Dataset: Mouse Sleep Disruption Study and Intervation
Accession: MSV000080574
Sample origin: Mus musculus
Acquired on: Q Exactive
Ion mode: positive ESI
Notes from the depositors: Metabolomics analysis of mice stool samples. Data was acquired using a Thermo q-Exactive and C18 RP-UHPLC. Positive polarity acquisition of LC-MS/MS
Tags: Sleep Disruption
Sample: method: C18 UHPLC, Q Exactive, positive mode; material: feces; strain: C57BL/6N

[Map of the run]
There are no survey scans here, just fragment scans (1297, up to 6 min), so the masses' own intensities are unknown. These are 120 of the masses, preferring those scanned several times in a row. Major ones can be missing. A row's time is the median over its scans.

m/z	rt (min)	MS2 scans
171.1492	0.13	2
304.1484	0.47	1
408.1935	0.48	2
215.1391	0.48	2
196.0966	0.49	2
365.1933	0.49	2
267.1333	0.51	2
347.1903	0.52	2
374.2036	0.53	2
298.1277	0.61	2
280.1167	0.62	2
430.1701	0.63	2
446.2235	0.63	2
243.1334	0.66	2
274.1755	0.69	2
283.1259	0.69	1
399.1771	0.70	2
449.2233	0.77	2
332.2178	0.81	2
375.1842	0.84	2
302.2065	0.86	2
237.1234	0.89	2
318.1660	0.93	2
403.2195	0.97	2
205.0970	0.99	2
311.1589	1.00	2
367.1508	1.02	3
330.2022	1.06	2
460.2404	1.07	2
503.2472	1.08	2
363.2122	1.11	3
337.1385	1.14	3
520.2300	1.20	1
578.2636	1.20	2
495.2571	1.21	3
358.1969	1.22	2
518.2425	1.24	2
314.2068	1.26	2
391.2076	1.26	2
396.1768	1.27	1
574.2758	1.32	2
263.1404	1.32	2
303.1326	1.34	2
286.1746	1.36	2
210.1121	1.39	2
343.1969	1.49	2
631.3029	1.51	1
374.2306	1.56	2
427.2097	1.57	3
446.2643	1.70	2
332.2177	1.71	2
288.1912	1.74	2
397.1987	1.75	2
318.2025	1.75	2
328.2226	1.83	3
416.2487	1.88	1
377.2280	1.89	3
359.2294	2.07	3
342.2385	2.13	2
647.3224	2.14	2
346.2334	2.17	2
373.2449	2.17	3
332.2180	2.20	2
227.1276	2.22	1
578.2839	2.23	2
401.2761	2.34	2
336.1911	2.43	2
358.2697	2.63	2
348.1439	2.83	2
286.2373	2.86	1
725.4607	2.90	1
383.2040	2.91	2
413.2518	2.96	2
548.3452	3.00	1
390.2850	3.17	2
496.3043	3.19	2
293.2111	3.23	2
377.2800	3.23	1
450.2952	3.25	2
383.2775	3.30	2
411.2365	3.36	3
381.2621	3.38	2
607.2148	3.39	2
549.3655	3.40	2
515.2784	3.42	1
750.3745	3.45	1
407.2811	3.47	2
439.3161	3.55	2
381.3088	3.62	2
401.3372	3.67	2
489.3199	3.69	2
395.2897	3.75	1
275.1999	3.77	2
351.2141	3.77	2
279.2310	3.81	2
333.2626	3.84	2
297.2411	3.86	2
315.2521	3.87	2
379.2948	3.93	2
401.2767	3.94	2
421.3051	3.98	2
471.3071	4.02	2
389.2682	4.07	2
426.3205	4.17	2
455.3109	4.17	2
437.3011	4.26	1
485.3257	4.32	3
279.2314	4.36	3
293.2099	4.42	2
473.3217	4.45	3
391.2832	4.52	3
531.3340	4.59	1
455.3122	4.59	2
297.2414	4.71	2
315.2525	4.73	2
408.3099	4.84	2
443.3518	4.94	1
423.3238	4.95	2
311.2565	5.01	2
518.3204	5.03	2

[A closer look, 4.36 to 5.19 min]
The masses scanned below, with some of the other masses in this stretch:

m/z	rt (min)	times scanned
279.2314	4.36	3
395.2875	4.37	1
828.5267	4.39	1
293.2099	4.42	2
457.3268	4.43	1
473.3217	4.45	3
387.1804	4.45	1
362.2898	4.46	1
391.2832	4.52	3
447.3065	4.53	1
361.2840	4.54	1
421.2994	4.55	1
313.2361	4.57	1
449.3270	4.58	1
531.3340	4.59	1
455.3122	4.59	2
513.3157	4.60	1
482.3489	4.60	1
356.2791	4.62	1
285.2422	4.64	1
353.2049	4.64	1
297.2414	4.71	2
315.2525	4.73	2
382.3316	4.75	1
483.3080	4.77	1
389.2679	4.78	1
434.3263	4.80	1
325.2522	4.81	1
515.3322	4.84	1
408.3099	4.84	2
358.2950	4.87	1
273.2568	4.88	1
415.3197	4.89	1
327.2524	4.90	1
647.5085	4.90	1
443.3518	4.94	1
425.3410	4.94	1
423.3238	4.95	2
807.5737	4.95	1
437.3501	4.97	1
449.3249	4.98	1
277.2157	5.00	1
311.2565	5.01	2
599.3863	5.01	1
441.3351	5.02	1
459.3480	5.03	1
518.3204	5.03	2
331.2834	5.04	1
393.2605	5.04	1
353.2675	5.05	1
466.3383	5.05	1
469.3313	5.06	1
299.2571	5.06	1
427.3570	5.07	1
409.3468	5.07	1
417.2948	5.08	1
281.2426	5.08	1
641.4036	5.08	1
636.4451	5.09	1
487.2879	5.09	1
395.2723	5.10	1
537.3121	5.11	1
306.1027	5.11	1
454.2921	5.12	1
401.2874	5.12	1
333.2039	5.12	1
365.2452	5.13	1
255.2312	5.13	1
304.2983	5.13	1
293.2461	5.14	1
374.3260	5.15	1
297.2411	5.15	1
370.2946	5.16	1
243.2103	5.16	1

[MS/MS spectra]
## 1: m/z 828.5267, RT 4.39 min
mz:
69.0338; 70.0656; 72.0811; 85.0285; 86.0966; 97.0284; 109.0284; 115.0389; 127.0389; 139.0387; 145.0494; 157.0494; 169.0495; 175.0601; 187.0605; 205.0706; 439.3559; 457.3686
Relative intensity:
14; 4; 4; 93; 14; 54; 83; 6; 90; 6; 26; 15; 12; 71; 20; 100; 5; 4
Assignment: Small ions: 115.0389 C5H7O3+, 86.0966 C5H12N+, 85.0285 C4H5O2+, 69.0338 C4H5O+. Formula: undetermined. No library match.

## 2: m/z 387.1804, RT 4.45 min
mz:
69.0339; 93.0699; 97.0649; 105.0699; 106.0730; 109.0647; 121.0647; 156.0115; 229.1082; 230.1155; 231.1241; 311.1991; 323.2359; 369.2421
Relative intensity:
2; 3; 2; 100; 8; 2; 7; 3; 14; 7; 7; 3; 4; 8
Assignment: Ion C22H27O6+, likely [M+H]+ of C22H26O6; structure open.
Possible structures for C22H26O6 [M+H]+ (probability):
- Cc1ccc(C2OC3COC(c4ccc(C)cc4)OC3C(C(O)CO)O2)cc1: 51%
- Cc1ccc(C2OCC(C3OC(c4ccc(C)cc4)OC3C(O)CO)O2)cc1: 5%
- Cc1ccc(C2OCC(C(O)C(O)C3COC(c4ccc(C)cc4)O3)O2)cc1: 4%
- not listed: 40%

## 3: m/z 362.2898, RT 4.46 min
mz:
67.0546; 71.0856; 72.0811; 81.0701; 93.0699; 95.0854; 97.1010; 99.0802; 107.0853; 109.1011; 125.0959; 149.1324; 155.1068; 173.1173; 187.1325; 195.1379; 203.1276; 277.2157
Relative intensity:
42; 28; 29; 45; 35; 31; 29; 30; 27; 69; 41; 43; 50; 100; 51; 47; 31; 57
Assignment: The ion is C19H40NO5+. Likely class: Fatty Acyls.

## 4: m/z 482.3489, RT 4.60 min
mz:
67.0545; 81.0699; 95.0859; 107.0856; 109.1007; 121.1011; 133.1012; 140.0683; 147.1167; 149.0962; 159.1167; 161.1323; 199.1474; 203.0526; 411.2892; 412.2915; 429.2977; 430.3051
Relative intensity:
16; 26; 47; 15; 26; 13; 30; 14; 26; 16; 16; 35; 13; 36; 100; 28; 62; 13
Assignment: The ion is C27H48NO6+.

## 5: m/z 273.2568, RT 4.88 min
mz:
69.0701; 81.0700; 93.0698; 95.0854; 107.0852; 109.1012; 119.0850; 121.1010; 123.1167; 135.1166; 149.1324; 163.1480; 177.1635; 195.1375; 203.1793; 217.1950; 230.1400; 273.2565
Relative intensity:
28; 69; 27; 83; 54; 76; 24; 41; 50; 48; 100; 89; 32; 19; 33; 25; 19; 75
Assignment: The ion is C20H33+.

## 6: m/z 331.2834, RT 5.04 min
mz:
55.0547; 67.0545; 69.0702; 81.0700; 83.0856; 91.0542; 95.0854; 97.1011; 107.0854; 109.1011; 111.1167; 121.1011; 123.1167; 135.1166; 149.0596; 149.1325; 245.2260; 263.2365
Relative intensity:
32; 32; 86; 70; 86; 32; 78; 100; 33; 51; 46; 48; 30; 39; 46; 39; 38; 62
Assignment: Ion C19H39O4+, likely [M+H]+ of C19H38O4; structure open.
Possible structures for C19H38O4 [M+H]+ (probability):
- methyl 9,18-dihydroxyoctadecanoate, COC(=O)CCCCCCCC(O)CCCCCCCCCO: 18%
- methyl 10,18-dihydroxyoctadecanoate, COC(=O)CCCCCCCCC(O)CCCCCCCCO: 16%
- methyl 9,10-dihydroxyoctadecanoate, CCCCCCCCC(O)C(O)CCCCCCCC(=O)OC: 4%
- not listed: 62%

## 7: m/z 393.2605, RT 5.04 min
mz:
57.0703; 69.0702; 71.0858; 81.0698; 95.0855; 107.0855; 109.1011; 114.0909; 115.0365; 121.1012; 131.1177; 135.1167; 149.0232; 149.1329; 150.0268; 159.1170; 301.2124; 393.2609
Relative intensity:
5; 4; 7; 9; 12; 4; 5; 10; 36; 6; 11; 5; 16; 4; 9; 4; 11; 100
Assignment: Ion C21H38NaO5+, likely [M+Na]+ of C21H38O5; structure open.

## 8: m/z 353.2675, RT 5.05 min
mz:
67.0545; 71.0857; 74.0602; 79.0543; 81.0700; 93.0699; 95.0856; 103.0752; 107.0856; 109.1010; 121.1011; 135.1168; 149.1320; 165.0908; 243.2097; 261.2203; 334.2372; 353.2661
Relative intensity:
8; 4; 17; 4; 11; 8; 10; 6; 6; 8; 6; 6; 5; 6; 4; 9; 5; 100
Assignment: Appears at about the same time as scan 6, and together they fit one molecule, C19H38O4, as [M+H]+ there and [M+Na]+ here. Without that clue: The ion is C21H37O4+.

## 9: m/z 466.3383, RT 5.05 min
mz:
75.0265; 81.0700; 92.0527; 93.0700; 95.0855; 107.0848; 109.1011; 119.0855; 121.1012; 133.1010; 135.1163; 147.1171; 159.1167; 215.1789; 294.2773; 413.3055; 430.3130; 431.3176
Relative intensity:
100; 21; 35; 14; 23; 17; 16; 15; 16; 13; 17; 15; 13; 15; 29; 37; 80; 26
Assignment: Small ions: 135.1163 C10H15+, 109.1011 C8H13+, 107.0848 C8H11+, 95.0855 C7H11+, 81.0700 C6H9+. Formula: undetermined. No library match.

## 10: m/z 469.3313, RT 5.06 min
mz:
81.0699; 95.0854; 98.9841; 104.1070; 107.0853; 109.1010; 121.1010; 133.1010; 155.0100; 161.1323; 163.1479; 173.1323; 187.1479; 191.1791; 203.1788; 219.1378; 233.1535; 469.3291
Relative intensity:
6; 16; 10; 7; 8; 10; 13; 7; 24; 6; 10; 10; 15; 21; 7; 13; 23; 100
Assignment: The ion is C30H45O4+. This scan alone may not settle the call.

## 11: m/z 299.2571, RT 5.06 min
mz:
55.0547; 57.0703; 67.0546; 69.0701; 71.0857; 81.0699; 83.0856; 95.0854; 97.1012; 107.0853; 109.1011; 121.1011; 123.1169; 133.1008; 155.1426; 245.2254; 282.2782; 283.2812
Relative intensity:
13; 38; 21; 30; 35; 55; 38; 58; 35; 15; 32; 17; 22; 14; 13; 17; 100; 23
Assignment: Losses from the precursor: 3 H2O to 245.2254. Ion C18H35O3+, likely [M+H]+ of C18H34O3; structure open. Likely class: Fatty Acyls.
Possible structures for C18H34O3 [M+H]+ (probability):
- 9-Oxooctadecanoic acid, CCCCCCCCCC(=O)CCCCCCCC(=O)O: 46%
- 10-Oxooctadecanoic acid, CCCCCCCCC(=O)CCCCCCCCC(=O)O: 5%
- FA 18:1+1O, CCCCCCCCC1OC1CCCCCCCC(=O)O: 4%
- not listed: 45%

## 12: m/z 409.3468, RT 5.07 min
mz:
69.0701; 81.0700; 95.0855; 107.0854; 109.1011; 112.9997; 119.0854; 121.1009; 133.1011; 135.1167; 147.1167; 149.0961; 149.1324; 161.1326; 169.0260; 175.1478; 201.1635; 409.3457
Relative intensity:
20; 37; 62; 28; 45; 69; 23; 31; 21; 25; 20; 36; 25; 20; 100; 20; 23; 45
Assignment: The ion is C29H45O+. This scan alone may not settle the call.

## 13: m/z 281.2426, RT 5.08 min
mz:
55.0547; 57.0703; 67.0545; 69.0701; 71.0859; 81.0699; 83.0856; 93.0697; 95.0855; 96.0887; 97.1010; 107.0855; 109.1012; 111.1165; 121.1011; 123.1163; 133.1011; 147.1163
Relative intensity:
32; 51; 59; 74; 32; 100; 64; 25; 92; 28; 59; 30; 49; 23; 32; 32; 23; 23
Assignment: Small ions: 81.0699 C6H9+, 71.0859 C5H11+, 69.0701 C5H9+, 67.0545 C5H7+, 57.0703 C4H9+. Formula: undetermined. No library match.

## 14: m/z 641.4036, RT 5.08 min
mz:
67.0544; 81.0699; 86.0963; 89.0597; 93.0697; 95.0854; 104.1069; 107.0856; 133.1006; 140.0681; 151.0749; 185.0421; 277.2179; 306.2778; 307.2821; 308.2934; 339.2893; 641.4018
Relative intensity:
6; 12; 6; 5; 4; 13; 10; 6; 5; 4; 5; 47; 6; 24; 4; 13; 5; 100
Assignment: Small ions: 104.1069 C5H14NO+, 95.0854 C7H11+, 86.0963 C5H12N+, 81.0699 C6H9+, 67.0544 C5H7+. Commonly read as 104.1069 (choline), though other structures fit. Formula: undetermined. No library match.

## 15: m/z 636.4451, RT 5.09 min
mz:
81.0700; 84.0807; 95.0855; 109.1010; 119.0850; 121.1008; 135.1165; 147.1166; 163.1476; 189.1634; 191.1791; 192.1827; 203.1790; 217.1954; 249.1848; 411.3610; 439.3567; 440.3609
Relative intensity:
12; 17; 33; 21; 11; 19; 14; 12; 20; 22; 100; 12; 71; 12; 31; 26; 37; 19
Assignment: The ion is C36H62NO8+. Likely class: Prenol lipids.

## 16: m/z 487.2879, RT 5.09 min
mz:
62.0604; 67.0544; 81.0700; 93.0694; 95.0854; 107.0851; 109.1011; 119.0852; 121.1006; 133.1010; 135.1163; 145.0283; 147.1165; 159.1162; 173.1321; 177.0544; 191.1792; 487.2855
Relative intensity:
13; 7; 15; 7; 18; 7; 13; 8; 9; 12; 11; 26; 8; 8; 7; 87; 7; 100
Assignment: Small ions: 133.1010 C10H13+, 109.1011 C8H13+, 95.0854 C7H11+, 81.0700 C6H9+, 62.0604 C2H8NO+. Formula: undetermined. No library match.

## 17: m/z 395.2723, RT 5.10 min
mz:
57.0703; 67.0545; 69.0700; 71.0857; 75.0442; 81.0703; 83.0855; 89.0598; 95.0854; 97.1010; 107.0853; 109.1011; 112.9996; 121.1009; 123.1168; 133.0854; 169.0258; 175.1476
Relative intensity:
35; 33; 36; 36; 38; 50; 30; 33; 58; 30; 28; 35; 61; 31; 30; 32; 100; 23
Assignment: Small ions: 95.0854 C7H11+, 81.0703 C6H9+, 75.0442 C3H7O2+, 71.0857 C5H11+, 69.0700 C5H9+. Formula: undetermined. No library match.

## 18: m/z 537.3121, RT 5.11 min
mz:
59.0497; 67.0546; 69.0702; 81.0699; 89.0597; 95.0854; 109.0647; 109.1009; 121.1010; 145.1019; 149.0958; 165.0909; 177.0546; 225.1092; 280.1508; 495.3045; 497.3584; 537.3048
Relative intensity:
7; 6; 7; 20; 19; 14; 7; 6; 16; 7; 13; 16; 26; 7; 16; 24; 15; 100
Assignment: Small ions: 145.1019 C11H13+, 121.1010 C9H13+, 95.0854 C7H11+, 89.0597 C4H9O2+, 81.0699 C6H9+. Commonly read as 89.0597 (polyethylene glycol unit), though other structures fit. Formula: undetermined. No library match.

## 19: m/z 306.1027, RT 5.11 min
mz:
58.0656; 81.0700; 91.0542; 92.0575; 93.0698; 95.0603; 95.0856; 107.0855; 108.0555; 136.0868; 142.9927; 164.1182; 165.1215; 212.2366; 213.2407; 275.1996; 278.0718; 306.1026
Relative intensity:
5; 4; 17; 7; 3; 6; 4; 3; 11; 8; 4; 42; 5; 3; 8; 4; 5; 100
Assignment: Losses from the precursor: C2H4 to 278.0718. Tentatively CCN(CC)c1nc(C)cc(OP(=S)(OC)OC)n1 (C11H20N3O3PS, [M+H]+).
Possible structures for C11H20N3O3PS [M+H]+ (probability):
- CCN(CC)c1nc(C)cc(OP(=S)(OC)OC)n1: 70%
- not listed: 30%

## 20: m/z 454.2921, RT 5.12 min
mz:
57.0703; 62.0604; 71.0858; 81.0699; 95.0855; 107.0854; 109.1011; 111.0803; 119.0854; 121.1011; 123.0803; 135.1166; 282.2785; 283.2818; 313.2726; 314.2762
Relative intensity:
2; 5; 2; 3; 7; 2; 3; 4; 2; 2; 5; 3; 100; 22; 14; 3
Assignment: Losses from the precursor: C2H8NO4P to 313.2726. Likely the lipid LPE 16:0 (C21H44NO7P, [M+H]+).

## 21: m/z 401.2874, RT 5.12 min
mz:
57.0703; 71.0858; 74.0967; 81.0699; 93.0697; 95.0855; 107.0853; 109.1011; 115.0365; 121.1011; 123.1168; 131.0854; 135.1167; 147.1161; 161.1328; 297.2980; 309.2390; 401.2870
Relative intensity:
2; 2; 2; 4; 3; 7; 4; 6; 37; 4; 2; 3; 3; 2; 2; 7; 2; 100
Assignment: Best ion formula, uncertain: C20H42NaO6+. This scan alone may not settle the call.

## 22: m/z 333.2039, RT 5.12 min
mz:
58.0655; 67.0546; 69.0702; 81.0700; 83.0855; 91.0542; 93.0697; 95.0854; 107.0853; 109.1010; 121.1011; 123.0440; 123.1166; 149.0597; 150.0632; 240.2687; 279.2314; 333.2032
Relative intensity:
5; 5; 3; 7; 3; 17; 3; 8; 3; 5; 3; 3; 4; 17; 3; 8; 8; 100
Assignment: Best ion formula, uncertain: C18H30NaO4+.

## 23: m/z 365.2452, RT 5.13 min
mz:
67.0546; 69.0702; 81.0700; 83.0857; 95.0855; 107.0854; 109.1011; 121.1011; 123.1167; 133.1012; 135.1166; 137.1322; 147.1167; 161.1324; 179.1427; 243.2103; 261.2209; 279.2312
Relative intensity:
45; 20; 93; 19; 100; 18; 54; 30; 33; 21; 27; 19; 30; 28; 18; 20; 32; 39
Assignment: Small ions: 123.1167 C9H15+, 109.1011 C8H13+, 95.0855 C7H11+, 81.0700 C6H9+, 67.0546 C5H7+. Tentative formulas, best first: C25H33O2+, score 0.32; C18H38O5P+, score 0.13. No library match.

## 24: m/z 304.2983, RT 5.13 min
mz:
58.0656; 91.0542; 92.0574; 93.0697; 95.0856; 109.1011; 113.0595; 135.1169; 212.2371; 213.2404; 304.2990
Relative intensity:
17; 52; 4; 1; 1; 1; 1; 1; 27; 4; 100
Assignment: Likely Benzododecinium, CCCCCCCCCCCC[N+](C)(C)Cc1ccccc1 or a close isomer (C21H38N, [M]+). Likely class: Benzene and substituted derivatives.

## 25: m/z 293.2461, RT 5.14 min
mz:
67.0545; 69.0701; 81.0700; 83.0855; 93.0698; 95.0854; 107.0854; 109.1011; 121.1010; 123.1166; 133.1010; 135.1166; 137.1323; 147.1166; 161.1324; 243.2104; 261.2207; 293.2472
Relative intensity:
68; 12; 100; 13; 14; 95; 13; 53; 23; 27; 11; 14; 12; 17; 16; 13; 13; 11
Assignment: Losses from the precursor: CH4O to 261.2207. Tentatively the lipid FA 18:3 methyl ester (C19H32O2, [M+H]+).

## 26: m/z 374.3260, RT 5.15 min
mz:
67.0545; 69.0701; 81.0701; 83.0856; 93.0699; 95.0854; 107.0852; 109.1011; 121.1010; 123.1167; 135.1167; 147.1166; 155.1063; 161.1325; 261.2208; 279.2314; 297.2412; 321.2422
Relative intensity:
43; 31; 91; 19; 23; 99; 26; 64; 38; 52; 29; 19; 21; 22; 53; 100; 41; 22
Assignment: Ion C21H44NO4+, likely [M+NH4]+ of C21H40O4; structure open.

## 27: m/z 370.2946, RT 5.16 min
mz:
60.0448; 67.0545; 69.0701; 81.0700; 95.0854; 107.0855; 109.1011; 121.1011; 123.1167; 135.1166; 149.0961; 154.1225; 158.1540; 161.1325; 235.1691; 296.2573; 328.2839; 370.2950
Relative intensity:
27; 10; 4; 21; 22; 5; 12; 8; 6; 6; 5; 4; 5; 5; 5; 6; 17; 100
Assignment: Losses from the precursor: C2H2O to 328.2839. Best ion formula, uncertain: C21H40NO4+.

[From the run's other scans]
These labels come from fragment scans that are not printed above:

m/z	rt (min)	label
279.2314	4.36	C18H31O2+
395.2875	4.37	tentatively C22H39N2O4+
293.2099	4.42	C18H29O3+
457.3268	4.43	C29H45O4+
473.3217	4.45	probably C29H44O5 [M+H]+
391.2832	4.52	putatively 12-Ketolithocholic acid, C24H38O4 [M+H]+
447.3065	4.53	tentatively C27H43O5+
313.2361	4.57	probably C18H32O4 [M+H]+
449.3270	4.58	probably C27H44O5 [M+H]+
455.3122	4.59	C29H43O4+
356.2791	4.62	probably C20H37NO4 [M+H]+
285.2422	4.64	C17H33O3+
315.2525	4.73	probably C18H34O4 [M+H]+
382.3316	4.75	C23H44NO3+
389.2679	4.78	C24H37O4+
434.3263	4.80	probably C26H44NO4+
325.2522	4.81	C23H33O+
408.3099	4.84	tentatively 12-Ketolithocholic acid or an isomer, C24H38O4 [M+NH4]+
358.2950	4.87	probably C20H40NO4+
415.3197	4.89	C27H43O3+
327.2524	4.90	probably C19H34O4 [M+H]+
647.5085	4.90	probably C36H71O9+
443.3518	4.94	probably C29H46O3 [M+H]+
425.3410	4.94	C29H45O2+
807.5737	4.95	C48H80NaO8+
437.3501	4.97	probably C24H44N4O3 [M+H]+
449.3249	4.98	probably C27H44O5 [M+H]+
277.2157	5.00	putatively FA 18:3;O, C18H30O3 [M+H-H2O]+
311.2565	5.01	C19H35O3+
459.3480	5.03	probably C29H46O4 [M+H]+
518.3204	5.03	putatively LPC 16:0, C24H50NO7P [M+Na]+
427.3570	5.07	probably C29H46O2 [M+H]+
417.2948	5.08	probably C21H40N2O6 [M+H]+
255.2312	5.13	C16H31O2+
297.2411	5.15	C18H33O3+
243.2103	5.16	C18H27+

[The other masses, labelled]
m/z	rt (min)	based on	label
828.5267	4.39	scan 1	unlabelled
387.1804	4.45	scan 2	probably C22H26O6 [M+H]+
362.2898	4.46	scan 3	C19H40NO5+
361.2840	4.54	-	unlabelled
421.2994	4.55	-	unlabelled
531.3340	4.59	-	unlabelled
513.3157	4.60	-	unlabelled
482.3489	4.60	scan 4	C27H48NO6+
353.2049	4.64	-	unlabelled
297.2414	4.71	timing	probably [M+H-H2O]+ of the molecule that gives 315.2525 (C18H34O4)
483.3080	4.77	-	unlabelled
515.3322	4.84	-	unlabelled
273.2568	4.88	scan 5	C20H33+
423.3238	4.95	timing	probably [M+H-2H2O]+ of the molecule that gives 459.3480 (C29H46O4)
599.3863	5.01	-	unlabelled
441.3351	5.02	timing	probably [M+H-H2O]+ of the molecule that gives 459.3480 (C29H46O4)
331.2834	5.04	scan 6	probably C19H38O4 [M+H]+
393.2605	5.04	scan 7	probably C21H38O5 [M+Na]+
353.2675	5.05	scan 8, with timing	C21H37O4+, though it may just be [M+Na]+ of the molecule that gives 331.2834 (C19H38O4)
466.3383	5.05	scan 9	unlabelled
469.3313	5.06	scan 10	probably C30H45O4+
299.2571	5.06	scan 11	probably C18H34O3 [M+H]+
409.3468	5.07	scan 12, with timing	probably [M+H-H2O]+ of the molecule that gives 427.3570 (C29H46O2)
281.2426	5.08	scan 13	unlabelled
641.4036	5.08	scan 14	unlabelled
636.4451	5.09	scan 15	C36H62NO8+
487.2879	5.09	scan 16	unlabelled
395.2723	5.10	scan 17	unlabelled
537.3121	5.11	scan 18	unlabelled
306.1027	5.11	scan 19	tentatively CCN(CC)c1nc(C)cc(OP(=S)(OC)OC)n1, C11H20N3O3PS [M+H]+
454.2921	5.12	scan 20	likely LPE 16:0, C21H44NO7P [M+H]+
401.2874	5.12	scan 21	tentatively C20H42NaO6+
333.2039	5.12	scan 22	tentatively C18H30NaO4+
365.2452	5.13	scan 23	unlabelled
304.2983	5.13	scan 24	likely Benzododecinium or an isomer, C21H38N [M]+, usually a lab contaminant
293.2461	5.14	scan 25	tentatively FA 18:3 methyl ester, C19H32O2 [M+H]+
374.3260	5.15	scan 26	probably C21H40O4 [M+NH4]+
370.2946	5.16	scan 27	tentatively C21H40NO4+

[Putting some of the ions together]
- At 4.73 min, 2 masses probably come from one molecule, C18H34O4: 315.2525 [M+H]+ and 297.2414 [M+H-H2O]+.
- At 5.03 min, 3 masses probably come from one molecule, C29H46O4: 459.3480 [M+H]+, 441.3351 [M+H-H2O]+ and 423.3238 [M+H-2H2O]+.
- At 5.07 min, 2 masses probably come from one molecule, C29H46O2: 427.3570 [M+H]+ and 409.3468 [M+H-H2O]+.